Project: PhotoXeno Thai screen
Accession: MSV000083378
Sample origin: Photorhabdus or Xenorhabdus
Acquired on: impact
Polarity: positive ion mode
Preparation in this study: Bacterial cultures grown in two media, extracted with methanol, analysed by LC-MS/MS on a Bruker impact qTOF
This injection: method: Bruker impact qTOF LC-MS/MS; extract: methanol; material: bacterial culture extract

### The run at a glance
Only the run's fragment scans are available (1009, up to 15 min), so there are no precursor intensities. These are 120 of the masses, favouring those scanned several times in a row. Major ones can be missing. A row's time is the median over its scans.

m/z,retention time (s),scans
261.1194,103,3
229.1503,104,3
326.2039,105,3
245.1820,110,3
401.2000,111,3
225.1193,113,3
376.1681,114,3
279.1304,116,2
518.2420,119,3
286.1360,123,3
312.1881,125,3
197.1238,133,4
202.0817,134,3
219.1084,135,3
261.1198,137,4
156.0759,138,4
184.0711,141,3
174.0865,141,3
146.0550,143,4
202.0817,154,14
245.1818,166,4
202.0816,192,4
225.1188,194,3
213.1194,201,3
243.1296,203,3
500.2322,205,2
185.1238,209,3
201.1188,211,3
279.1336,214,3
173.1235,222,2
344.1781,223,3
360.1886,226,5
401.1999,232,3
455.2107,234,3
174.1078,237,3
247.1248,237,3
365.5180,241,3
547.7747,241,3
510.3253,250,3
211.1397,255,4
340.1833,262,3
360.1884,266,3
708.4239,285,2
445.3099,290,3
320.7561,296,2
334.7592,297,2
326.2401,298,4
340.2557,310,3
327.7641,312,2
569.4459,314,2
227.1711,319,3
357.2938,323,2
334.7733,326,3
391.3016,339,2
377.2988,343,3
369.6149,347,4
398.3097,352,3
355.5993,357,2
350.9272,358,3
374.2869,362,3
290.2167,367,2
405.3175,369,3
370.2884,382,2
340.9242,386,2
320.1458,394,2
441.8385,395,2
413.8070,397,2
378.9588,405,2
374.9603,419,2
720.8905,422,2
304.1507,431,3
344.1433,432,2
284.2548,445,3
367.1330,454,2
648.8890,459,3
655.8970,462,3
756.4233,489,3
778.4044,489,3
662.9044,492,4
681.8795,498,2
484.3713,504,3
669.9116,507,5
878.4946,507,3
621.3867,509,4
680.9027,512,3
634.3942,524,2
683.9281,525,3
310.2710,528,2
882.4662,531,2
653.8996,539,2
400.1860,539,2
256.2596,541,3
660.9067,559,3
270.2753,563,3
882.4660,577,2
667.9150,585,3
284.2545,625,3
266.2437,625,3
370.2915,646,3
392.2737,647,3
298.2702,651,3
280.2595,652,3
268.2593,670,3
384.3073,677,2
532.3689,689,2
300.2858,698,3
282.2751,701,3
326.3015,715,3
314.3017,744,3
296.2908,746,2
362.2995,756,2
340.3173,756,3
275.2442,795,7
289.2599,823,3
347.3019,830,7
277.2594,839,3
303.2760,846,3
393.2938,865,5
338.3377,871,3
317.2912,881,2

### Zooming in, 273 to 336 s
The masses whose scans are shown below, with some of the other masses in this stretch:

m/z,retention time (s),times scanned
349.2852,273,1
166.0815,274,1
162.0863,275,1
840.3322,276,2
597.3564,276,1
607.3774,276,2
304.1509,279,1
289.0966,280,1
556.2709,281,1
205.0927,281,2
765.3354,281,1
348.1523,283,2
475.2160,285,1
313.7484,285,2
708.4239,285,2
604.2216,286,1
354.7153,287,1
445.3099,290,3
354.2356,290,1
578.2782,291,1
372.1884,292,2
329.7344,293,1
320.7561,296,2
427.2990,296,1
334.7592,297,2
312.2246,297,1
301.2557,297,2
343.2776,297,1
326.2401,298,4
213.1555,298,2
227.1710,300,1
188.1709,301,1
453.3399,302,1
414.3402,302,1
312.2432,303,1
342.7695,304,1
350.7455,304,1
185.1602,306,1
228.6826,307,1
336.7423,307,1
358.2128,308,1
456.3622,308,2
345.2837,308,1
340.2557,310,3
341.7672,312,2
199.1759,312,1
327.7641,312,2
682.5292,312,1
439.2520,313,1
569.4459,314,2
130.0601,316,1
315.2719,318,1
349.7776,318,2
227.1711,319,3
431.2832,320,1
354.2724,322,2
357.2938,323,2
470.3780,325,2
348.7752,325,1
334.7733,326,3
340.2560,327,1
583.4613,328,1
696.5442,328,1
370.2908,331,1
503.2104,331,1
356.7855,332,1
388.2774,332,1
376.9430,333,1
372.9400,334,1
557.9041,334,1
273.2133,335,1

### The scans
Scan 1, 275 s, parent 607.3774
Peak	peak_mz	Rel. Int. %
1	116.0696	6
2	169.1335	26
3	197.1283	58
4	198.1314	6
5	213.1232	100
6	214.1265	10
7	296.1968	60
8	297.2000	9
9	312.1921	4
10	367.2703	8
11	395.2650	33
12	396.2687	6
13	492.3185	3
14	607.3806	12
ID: Tentatively CC(C)C(NC(=O)C1CCCN1)C(=O)NC(C(=O)NC(C(=O)N1CCCC1C(=O)N1CCCC1C(=O)O)C(C)C)C(C)C or a related isomer (C30H50N6O7, [M+H]+). (p = 0.65).
Peak formulas, by exact mass:
- 116.0696: C5H10NO2+
- 169.1335: C9H17N2O+
- 197.1283: C10H17N2O2+
- 213.1232: C10H17N2O3+
- 607.3806: precursor

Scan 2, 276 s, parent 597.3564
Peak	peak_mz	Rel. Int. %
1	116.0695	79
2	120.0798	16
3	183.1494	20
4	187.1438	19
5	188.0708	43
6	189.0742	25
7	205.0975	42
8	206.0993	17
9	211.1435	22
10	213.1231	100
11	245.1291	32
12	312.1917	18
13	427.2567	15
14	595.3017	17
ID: Ion C28H49N6O8+, likely [M+H]+ of C28H48N6O8; structure open. (p = 0.86). Likely class: Polypeptides. A better scan would help confirm this.
Peak formulas, by exact mass:
- 116.0695: C5H10NO2+
- 120.0798: C8H10N+
- 183.1494: C10H19N2O+
- 187.1438: C9H19N2O2+
- 188.0708: C11H10NO2+
- 205.0975: C11H13N2O2+
- 211.1435: C11H19N2O2+
- 213.1231: C10H17N2O3+

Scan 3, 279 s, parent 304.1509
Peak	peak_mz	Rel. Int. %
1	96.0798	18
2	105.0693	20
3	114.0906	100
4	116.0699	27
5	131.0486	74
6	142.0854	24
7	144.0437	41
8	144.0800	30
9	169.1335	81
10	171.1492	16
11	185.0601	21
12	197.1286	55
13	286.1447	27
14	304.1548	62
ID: Best ion formula, uncertain: C17H22NO4+. (p = 0.69).
Chance of each structure for C17H21NO4 [M+H]+:
- Hydromorphinol, CN1CCC23c4c5ccc(O)c4OC2C(O)CCC3(O)C1C5 (24%)
- not listed (76%)
Peak formulas, by exact mass:
- 96.0798: C6H10N+
- 105.0693: C8H9+ (loss of C9H13NO4)
- 114.0906: C6H12NO+ (loss of C11H10O3)
- 116.0699: C5H10NO2+ (loss of C12H12O2)
- 131.0486: C9H7O+ (loss of C8H15NO3)
- 142.0854: C7H12NO2+ (loss of C10H10O2)
- 144.0437: C9H6NO+ (loss of C8H16O3)
- 144.0800: C10H10N+ (loss of C7H12O4)
- 185.0601: C12H9O2+ (loss of C5H13NO2)
- 286.1447: C17H20NO3+ (loss of H2O)
- 304.1548: precursor

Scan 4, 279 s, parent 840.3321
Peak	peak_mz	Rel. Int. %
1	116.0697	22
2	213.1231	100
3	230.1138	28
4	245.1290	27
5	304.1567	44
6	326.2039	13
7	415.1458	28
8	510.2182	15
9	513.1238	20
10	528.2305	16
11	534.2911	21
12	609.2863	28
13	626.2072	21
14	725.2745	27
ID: Low-mass fragments fit 116.0697 C5H10NO2+.

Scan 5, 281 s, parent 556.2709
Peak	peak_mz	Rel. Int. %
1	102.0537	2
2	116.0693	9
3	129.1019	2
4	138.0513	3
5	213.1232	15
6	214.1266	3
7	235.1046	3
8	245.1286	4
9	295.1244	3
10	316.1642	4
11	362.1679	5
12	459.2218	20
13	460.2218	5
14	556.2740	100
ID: Ion C26H39N5NaO7+, likely [M+Na]+ of C26H39N5O7; structure open. (p = 0.79).
Peak formulas, by exact mass:
- 102.0537: C4H8NO2+
- 116.0693: C5H10NO2+
- 556.2740: precursor

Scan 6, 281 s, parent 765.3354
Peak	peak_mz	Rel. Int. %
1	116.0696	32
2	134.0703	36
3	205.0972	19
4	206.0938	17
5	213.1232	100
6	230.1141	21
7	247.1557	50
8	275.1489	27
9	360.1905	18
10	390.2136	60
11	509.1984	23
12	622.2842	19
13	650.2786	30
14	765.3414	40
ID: Low-mass fragments fit 116.0696 C5H10NO2+.

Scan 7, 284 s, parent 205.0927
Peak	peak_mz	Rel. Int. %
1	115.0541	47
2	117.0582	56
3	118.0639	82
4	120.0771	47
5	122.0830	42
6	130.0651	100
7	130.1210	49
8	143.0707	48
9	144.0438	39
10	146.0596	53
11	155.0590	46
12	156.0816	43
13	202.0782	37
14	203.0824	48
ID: Unknown.

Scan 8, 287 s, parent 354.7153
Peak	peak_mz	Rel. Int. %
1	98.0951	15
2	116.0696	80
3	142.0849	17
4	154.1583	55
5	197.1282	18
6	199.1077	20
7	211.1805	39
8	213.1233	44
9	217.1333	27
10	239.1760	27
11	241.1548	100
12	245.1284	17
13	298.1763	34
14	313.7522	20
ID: Low-mass fragments fit 154.1583 C10H20N+, 116.0696 C5H10NO2+, 98.0951 C6H12N+.

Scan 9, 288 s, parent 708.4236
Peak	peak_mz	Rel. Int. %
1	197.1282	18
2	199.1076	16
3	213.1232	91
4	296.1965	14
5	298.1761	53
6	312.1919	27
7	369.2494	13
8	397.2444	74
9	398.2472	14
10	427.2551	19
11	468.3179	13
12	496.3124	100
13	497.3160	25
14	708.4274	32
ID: Likely CC(C)C(NC(=O)C(NC(=O)C1CCCN1C(=O)C(N)C(C)O)C(C)C)C(=O)NC(C(=O)N1CCCC1C(=O)N1CCCC1C(=O)O)C(C)C or a close isomer (C34H57N7O9, [M+H]+). (p = 0.78). Likely class: Polypeptides.
Peak formulas, by exact mass:
- 197.1282: C10H17N2O2+
- 199.1076: C9H15N2O3+
- 213.1232: C10H17N2O3+
- 708.4274: precursor

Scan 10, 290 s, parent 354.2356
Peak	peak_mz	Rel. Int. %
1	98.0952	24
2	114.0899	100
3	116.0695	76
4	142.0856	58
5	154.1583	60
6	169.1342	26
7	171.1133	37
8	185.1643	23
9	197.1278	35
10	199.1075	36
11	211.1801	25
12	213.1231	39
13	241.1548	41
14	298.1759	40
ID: Best ion formula, uncertain: C18H32N3O4+. (p = 0.65).
Peak formulas, by exact mass:
- 98.0952: C6H12N+
- 114.0899: C6H12NO+
- 116.0695: C5H10NO2+
- 142.0856: C7H12NO2+
- 154.1583: C10H20N+
- 169.1342: C9H17N2O+ (loss of C9H15NO3)
- 171.1133: C8H15N2O2+ (loss of C10H17NO2)
- 185.1643: C10H21N2O+ (loss of C8H11NO3)
- 197.1278: C10H17N2O2+ (loss of C8H15NO2)
- 199.1075: C9H15N2O3+ (loss of C9H17NO)
- 211.1801: C12H23N2O+ (loss of C6H9NO3)
- 213.1231: C10H17N2O3+ (loss of C8H15NO)
- 298.1759: C14H24N3O4+ (loss of C4H8)

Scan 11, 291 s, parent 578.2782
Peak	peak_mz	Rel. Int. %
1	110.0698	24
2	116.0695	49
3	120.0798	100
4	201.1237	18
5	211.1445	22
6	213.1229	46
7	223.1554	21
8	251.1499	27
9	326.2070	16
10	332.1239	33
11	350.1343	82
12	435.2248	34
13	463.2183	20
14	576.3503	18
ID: Ion C27H40N5O9+, likely [M+H]+ of C27H39N5O9; structure open. (p = 0.99). Likely class: Polypeptides.
Peak formulas, by exact mass:
- 110.0698: C5H8N3+
- 116.0695: C5H10NO2+
- 120.0798: C8H10N+
- 201.1237: C9H17N2O3+
- 213.1229: C10H17N2O3+
- 332.1239: C16H18N3O5+
- 350.1343: C16H20N3O6+
- 463.2183: C22H31N4O7+ (loss of C5H9NO2)

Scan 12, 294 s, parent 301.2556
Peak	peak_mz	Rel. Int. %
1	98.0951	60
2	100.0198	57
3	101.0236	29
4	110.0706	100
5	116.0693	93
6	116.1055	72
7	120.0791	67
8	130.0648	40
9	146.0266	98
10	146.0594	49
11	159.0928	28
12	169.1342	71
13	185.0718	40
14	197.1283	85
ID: Low-mass fragments fit 116.0693 C5H10NO2+, 98.0951 C6H12N+.

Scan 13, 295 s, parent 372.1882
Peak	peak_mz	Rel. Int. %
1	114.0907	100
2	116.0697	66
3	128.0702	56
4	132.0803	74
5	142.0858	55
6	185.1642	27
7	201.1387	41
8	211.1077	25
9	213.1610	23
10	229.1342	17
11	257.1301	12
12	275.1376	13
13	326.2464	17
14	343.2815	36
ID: Ion C20H26N3O4+, likely [M+H]+ of C20H25N3O4; structure open. (p = 0.90). Likely class: Carboxylic acids and derivatives. A better scan would help confirm this.
Peak formulas, by exact mass:
- 114.0907: C6H12NO+
- 116.0697: C5H10NO2+
- 128.0702: C6H10NO2+
- 132.0803: C9H10N+
- 142.0858: C7H12NO2+
- 185.1642: C10H21N2O+ (loss of C10H5NO3)
- 201.1387: C13H17N2+ (loss of C7H9NO4)
- 211.1077: C10H15N2O3+ (loss of C10H11NO)
- 229.1342: C14H17N2O+ (loss of C6H9NO3)
- 275.1376: C15H19N2O3+ (loss of C5H7NO)

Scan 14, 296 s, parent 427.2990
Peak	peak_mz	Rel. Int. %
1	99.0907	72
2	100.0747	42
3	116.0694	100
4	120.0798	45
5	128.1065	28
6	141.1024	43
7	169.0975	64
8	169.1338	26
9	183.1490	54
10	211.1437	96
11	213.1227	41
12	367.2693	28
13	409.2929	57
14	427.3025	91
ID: Ion C20H39N6O4+, likely [M+H]+ of C20H38N6O4; structure open. (p = 0.88).
Chance of each structure for C20H38N6O4 [M+H]+:
- leupeptin, CC(=O)NC(CC(C)C)C(=O)NC(CC(C)C)C(=O)NC(C=O)CCCNC(=N)N (15%)
- CCC(C)C(NC(=O)C(CC(C)C)NC(C)=O)C(=O)NC1CCCN(C(=N)N)C1O (3%)
- not listed (82%)
Peak formulas, by exact mass:
- 99.0907: C5H11N2+
- 100.0747: C5H10NO+
- 116.0694: C5H10NO2+
- 120.0798: C8H10N+
- 128.1065: C7H14NO+
- 141.1024: C7H13N2O+
- 169.0975: C8H13N2O2+
- 169.1338: C9H17N2O+
- 183.1490: C10H19N2O+
- 211.1437: C11H19N2O2+
- 213.1227: C10H17N2O3+
- 367.2693: C19H35N4O3+ (loss of CH4N2O)
- 409.2929: C20H37N6O3+ (loss of H2O)
- 427.3025: precursor

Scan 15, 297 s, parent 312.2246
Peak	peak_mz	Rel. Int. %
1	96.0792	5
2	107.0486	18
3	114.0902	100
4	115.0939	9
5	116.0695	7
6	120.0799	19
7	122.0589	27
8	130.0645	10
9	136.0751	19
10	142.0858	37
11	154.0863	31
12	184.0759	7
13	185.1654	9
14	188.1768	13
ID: Low-mass fragments fit 116.0695 C5H10NO2+. Candidate ion formulas, none certain: C16H30N3O3+, score 0.21.

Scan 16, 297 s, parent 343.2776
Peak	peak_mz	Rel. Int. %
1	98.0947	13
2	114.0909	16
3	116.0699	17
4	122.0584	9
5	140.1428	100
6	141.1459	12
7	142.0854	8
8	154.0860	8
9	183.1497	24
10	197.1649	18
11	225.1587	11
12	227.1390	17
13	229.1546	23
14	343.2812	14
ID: Best ion formula, uncertain: C16H35N6O2+. A better scan would help confirm this. (p = 0.76).
Peak formulas, by exact mass:
- 98.0947: C6H12N+
- 114.0909: C6H12NO+
- 116.0699: C5H10NO2+
- 122.0584: C7H8NO+
- 140.1428: C9H18N+
- 142.0854: C7H12NO2+
- 154.0860: C8H12NO2+ (loss of C8H23N5)
- 183.1497: C10H19N2O+ (loss of C6H16N4O)
- 197.1649: C11H21N2O+ (loss of C5H14N4O)
- 225.1587: C12H21N2O2+ (loss of C4H14N4)
- 343.2812: precursor

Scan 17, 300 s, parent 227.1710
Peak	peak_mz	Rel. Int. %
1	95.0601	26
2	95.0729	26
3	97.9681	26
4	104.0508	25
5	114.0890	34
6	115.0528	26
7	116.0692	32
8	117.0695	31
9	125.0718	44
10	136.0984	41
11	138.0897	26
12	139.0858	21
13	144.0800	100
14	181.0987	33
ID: No confident match or formula.

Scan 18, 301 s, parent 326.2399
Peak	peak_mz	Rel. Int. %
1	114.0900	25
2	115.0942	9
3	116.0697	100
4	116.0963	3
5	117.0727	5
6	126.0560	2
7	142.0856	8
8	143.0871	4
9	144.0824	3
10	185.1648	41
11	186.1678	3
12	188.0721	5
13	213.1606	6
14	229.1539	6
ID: Low-mass fragments fit 116.0697 C5H10NO2+. Candidate ion formulas, none certain: C17H32N3O3+, score 0.19.

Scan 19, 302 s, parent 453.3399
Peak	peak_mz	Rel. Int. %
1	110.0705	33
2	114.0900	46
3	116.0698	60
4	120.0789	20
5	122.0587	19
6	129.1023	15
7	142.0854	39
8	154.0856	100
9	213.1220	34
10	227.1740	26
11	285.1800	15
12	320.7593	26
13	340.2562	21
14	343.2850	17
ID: Low-mass fragments fit 116.0698 C5H10NO2+.

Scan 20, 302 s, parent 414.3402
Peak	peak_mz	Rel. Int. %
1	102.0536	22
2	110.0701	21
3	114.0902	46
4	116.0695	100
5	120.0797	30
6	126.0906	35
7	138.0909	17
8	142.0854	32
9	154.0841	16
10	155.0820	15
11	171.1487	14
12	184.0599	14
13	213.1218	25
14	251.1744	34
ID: Low-mass fragments fit 116.0695 C5H10NO2+, 102.0536 C4H8NO2+.

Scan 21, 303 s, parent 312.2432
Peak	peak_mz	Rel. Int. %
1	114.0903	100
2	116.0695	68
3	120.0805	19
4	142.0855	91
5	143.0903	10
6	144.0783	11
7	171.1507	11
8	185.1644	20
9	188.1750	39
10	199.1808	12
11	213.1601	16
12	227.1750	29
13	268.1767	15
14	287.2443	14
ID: Not annotated.

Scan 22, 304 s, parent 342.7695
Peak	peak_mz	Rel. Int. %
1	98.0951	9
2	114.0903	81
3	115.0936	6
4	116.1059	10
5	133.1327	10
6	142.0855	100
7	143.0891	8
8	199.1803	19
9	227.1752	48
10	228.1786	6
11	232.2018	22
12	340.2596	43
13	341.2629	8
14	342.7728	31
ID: Low-mass fragments fit 133.1327 C6H17N2O+, 98.0951 C6H12N+.

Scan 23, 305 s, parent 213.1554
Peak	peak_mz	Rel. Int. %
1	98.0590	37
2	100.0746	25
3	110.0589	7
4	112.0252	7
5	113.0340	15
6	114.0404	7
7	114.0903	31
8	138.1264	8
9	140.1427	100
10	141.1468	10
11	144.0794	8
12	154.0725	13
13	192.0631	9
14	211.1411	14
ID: Low-mass fragments fit 140.1427 C9H18N+.

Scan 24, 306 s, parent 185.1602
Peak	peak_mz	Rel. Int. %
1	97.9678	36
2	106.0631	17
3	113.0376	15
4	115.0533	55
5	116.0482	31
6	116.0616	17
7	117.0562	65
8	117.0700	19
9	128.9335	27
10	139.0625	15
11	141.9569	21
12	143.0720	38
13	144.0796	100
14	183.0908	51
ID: Unassigned.

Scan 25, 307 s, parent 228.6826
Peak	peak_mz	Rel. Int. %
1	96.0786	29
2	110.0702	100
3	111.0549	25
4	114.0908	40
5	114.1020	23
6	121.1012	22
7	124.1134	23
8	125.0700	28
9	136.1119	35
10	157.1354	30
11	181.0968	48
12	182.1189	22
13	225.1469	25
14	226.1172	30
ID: No annotation.

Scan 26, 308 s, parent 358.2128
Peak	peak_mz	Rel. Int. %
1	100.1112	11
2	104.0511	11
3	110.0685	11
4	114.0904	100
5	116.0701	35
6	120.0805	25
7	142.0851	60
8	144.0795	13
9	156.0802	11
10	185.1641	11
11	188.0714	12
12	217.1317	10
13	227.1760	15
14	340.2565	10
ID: Low-mass fragments fit 116.0701 C5H10NO2+, 100.1112 C6H14N+. Candidate ion formulas, none certain: C17H32N3O3S+, score 0.21.

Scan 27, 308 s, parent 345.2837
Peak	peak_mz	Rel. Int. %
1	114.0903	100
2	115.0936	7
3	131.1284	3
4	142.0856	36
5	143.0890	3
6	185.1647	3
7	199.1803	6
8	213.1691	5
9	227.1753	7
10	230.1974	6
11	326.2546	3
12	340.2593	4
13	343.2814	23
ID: Best ion formula, uncertain: C17H37N4O3+. (p = 0.51).
Peak formulas, by exact mass:
- 114.0903: C6H12NO+
- 142.0856: C7H12NO2+
- 199.1803: C11H23N2O+ (loss of C6H14N2O2)
- 213.1691: C10H21N4O+ (loss of C7H16O2)
- 227.1753: C12H23N2O2+ (loss of C5H14N2O)

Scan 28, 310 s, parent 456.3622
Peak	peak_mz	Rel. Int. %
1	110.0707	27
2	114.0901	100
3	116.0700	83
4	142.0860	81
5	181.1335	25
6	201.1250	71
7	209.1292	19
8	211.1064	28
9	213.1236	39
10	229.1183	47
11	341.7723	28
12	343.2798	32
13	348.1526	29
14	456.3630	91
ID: Low-mass fragments fit 116.0700 C5H10NO2+.

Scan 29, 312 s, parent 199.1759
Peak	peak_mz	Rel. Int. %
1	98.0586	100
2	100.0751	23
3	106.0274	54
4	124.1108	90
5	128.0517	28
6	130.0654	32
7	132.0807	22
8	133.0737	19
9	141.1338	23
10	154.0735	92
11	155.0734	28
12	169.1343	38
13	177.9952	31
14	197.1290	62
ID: Unassigned.

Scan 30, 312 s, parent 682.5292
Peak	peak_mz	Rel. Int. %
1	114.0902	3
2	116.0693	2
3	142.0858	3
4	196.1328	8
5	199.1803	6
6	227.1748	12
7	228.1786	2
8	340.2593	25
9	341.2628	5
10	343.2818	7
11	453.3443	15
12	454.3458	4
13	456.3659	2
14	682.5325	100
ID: Ion C34H68N9O5+, likely [M+H]+ of C34H67N9O5; structure open. (p = 0.96).
Peak formulas, by exact mass:
- 114.0902: C6H12NO+
- 116.0693: C5H10NO2+
- 142.0858: C7H12NO2+
- 196.1328: C11H18NO2+
- 199.1803: C11H23N2O+
- 227.1748: C12H23N2O2+
- 682.5325: precursor

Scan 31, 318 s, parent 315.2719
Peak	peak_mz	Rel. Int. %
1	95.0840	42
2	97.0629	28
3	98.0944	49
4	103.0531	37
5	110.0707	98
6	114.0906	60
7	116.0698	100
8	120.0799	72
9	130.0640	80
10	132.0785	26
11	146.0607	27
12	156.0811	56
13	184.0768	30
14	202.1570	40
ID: Low-mass fragments fit 116.0698 C5H10NO2+, 98.0944 C6H12N+.

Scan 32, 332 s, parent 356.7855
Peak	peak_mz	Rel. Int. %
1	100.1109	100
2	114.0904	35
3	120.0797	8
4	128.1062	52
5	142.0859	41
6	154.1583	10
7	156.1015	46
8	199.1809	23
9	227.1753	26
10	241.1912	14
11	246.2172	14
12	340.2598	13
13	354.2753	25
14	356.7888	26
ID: Low-mass fragments fit 154.1583 C10H20N+, 100.1109 C6H14N+.

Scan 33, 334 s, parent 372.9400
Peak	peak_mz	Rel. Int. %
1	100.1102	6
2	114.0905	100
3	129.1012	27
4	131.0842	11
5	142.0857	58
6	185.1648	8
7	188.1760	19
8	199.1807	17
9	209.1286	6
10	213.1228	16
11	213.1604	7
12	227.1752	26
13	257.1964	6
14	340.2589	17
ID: Low-mass fragments fit 100.1102 C6H14N+.

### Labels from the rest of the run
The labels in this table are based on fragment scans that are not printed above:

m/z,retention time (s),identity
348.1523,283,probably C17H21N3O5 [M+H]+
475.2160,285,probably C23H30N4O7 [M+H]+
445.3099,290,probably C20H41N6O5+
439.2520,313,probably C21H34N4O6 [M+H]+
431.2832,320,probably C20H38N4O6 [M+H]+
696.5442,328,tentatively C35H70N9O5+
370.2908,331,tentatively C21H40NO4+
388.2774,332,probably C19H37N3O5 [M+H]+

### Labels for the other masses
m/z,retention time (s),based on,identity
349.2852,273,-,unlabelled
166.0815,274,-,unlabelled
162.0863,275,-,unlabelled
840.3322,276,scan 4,unlabelled
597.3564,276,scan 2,probably C28H48N6O8 [M+H]+
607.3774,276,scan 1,"tentatively CC(C)C(NC(=O)C1CCCN1)C(=O)NC(C(=O)NC(C(=O)N1CCCC1C(=O)N1CCCC1C(=O)O)C(C)C)C(C)C or an isomer, C30H50N6O7 [M+H]+"
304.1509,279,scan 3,tentatively C17H22NO4+
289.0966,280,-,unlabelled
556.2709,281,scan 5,probably C26H39N5O7 [M+Na]+
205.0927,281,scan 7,unlabelled
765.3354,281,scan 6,unlabelled
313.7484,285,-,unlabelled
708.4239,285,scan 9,"likely CC(C)C(NC(=O)C(NC(=O)C1CCCN1C(=O)C(N)C(C)O)C(C)C)C(=O)NC(C(=O)N1CCCC1C(=O)N1CCCC1C(=O)O)C(C)C or an isomer, C34H57N7O9 [M+H]+"
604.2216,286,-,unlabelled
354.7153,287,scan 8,unlabelled
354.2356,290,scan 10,tentatively C18H32N3O4+
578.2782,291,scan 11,probably C27H39N5O9 [M+H]+
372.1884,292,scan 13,probably C20H25N3O4 [M+H]+
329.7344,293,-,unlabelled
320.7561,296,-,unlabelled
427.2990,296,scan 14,probably C20H38N6O4 [M+H]+
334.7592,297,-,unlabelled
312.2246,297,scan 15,unlabelled
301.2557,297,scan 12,unlabelled
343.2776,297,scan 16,tentatively C16H35N6O2+
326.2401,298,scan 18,unlabelled
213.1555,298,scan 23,unlabelled
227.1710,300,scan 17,unlabelled
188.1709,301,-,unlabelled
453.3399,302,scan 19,unlabelled
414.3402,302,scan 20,unlabelled
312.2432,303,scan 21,unlabelled
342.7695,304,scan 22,unlabelled
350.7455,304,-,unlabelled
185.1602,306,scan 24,unlabelled
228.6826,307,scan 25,unlabelled
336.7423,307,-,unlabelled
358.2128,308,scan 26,unlabelled
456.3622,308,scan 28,unlabelled
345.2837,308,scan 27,tentatively C17H37N4O3+
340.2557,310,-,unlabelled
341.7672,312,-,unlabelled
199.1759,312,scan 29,unlabelled
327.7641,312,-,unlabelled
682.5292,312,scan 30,probably C34H67N9O5 [M+H]+
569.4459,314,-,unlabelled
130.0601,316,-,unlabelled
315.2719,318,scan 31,unlabelled
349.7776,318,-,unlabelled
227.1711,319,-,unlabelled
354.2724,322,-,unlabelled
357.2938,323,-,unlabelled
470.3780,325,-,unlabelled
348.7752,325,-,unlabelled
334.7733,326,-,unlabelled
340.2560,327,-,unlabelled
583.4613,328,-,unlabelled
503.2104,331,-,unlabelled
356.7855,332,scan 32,unlabelled
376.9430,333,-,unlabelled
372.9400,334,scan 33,unlabelled
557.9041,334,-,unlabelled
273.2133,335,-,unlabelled